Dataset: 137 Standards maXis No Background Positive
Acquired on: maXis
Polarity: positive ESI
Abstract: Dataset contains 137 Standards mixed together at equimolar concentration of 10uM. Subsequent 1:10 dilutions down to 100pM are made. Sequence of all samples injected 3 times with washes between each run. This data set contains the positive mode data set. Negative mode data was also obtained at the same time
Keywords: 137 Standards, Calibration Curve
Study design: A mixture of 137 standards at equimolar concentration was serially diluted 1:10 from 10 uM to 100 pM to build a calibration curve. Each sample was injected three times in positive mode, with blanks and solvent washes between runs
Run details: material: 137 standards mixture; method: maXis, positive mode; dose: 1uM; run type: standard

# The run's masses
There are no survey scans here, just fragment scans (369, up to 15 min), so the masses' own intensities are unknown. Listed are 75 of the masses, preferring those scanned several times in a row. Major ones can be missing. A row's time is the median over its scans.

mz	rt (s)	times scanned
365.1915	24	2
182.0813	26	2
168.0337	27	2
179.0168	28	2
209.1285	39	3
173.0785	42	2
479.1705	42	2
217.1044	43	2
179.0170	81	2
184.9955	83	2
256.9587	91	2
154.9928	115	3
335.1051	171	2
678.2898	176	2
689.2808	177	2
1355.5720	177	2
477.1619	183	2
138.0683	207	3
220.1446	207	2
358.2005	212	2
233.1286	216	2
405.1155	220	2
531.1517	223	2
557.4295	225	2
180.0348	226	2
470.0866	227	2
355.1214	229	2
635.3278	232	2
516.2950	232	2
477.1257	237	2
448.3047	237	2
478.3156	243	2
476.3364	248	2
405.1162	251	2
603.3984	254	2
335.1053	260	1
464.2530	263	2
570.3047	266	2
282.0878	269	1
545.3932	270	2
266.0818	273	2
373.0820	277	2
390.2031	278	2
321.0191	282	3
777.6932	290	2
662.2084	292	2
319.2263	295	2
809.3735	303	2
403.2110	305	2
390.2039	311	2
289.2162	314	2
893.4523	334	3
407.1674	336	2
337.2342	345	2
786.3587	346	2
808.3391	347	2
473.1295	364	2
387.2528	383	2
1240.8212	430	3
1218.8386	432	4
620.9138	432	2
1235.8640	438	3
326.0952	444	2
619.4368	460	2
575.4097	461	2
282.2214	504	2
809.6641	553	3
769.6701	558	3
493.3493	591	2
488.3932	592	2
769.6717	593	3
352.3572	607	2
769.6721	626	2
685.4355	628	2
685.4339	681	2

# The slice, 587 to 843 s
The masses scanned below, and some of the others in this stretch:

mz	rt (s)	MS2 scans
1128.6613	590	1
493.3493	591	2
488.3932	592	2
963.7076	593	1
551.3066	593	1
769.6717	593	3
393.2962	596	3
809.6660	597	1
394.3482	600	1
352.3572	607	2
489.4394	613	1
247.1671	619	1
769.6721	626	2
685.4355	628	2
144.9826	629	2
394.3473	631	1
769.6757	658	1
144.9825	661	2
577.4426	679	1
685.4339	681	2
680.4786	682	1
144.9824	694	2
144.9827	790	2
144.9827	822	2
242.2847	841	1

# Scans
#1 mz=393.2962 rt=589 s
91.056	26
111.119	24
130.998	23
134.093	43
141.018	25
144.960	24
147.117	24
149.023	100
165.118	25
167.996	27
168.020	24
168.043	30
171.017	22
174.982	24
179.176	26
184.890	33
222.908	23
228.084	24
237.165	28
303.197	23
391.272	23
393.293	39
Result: Fragments with one fitting formula: 147.117 C11H15+, 141.018 C6H5O4+.

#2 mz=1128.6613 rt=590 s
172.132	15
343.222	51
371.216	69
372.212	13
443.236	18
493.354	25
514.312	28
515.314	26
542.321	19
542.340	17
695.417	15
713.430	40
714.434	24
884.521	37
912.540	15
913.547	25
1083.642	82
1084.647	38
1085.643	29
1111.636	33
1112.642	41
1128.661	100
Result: [M+NH4]+ of C54H90N6O18; best candidate, uncertain: valinomycin, CC1OC(=O)C(C(C)C)N=C(O)C(C(C)C)OC(=O)C(C(C)C)N=C(O)C(C)OC(=O)C(C(C)C)N=C(O)C(C(C)C)OC(=O)C(C(C)C)N=C(O)C(C)OC(=O)C(C(C)C)N=C(O)C(C(C)C)OC(=O)C(C(C)C)N=C1O.
Assigned peaks:
  1128.661: C54H94N7O18+ (precursor)
  1112.642: C54H92N6O18+•
  1111.636: C54H91N6O18+
  1083.642: C53H91N6O17+
  493.354: C30H45N4O2+
  443.236: C33H31O+
  372.212: C17H30N3O6+
  371.216: C18H31N2O6+
  343.222: C17H31N2O5+
Chance of each structure for C54H90N6O18 [M+NH4]+:
  valinomycin, CC1OC(=O)C(C(C)C)N=C(O)C(C(C)C)OC(=O)C(C(C)C)N=C(O)C(C)OC(=O)C(C(C)C)N=C(O)C(C(C)C)OC(=O)C(C(C)C)N=C(O)C(C)OC(=O)C(C(C)C)N=C(O)C(C(C)C)OC(=O)C(C(C)C)N=C1O, p=0.56
  CC1OC(=O)C(C(C)C)NC(=O)C(C(C)C)NC(=O)C(C(C)C)OC(=O)C(C)OC(=O)C(C(C)C)NC(=O)C(C(C)C)OC(=O)C(C(C)C)NC(=O)C(C)OC(=O)C(C(C)C)NC(=O)C(C(C)C)OC(=O)C(C(C)C)NC1=O, p=0.38
  something else, p=0.06

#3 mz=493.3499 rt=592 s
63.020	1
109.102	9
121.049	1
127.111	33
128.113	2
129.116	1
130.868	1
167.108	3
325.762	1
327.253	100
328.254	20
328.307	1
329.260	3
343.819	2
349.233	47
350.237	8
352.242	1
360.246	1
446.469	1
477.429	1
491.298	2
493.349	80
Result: Tentative composition C27H50NaO6+.
Assigned peaks:
  493.349: C27H50NaO6+ (precursor)
  349.233: C19H34NaO4+
  327.253: C19H35O4+
  127.111: C8H15O+
  109.102: C8H13+

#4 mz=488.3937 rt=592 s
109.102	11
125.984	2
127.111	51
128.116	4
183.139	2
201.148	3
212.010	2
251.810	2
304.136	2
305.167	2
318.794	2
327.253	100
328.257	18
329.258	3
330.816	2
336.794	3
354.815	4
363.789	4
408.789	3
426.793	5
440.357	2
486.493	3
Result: Tentative composition C27H54NO6+.
Assigned peaks:
  327.253: C19H35O4+
  127.111: C8H15O+

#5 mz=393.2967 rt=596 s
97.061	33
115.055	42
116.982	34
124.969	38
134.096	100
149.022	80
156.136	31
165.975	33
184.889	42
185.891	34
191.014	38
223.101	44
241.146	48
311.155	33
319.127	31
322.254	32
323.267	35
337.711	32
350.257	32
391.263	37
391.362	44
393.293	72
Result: Fragments with one fitting formula: 134.096 C9H12N+.

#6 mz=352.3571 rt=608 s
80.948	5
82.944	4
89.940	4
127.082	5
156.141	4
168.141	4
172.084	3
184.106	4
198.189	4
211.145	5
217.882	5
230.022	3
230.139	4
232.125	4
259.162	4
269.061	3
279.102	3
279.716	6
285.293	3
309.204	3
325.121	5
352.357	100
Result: Tentative composition C23H46NO+. A better scan would help confirm this.

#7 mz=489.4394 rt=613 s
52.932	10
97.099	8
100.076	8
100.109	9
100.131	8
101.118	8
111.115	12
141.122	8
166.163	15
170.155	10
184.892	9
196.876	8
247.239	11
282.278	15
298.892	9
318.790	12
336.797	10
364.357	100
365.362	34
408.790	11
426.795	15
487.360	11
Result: Tentative composition C31H57N2O2+. A better scan would help confirm this.

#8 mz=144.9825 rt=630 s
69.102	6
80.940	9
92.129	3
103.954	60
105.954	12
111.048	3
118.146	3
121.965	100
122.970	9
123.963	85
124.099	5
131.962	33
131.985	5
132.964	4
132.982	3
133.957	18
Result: Reads as inorganic or metal-containing ion.

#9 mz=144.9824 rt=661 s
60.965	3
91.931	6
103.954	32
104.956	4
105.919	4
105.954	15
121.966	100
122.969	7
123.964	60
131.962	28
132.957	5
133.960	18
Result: Reads as inorganic or metal-containing ion.

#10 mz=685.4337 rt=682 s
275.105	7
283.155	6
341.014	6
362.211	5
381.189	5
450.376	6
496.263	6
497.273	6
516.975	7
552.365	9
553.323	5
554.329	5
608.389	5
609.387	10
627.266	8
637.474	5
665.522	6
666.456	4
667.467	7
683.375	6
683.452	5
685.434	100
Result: Tentative composition C42H63NaO4P+. Another ion of the same compound would help confirm this.

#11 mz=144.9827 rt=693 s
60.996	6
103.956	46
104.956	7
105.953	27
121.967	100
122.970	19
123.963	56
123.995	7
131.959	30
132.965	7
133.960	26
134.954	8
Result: Reads as inorganic or metal-containing ion.

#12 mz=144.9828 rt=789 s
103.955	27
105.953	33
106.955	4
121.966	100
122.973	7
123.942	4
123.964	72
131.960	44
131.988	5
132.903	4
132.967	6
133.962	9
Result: Reads as inorganic or metal-containing ion.

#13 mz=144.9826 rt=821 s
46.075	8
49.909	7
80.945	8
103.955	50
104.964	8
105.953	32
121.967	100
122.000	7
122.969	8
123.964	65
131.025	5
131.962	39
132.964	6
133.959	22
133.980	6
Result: Reads as inorganic or metal-containing ion.

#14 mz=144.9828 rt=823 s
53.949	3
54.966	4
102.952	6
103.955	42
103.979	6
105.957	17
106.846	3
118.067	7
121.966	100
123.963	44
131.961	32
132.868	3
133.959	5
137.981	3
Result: Reads as inorganic or metal-containing ion.

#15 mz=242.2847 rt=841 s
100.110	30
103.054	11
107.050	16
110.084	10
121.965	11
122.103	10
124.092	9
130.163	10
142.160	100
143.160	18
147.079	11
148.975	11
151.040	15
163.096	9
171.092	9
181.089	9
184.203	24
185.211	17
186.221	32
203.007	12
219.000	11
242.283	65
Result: Tentative composition C16H36N+.

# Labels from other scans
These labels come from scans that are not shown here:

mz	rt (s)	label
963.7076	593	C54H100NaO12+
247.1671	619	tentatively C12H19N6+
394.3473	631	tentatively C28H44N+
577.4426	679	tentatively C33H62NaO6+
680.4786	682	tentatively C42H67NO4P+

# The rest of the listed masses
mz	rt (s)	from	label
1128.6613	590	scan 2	tentatively valinomycin, C54H90N6O18 [M+NH4]+
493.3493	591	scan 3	tentatively C27H50NaO6+
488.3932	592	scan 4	tentatively C27H54NO6+
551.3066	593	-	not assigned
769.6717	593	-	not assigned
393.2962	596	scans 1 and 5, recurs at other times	not assigned (perhaps background, or a peak's tail)
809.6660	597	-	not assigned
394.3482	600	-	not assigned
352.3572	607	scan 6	tentatively C23H46NO+
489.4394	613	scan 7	tentatively C31H57N2O2+
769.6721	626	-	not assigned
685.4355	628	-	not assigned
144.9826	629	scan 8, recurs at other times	probably an inorganic or metal-containing ion (perhaps background, or a peak's tail)
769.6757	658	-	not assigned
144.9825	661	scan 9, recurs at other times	probably an inorganic or metal-containing ion (perhaps background, or a peak's tail)
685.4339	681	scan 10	tentatively C42H63NaO4P+
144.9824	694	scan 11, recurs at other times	probably an inorganic or metal-containing ion (perhaps background, or a peak's tail)
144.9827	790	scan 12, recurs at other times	probably an inorganic or metal-containing ion (perhaps background, or a peak's tail)
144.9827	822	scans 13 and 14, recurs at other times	probably an inorganic or metal-containing ion (perhaps background, or a peak's tail)
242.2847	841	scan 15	tentatively C16H36N+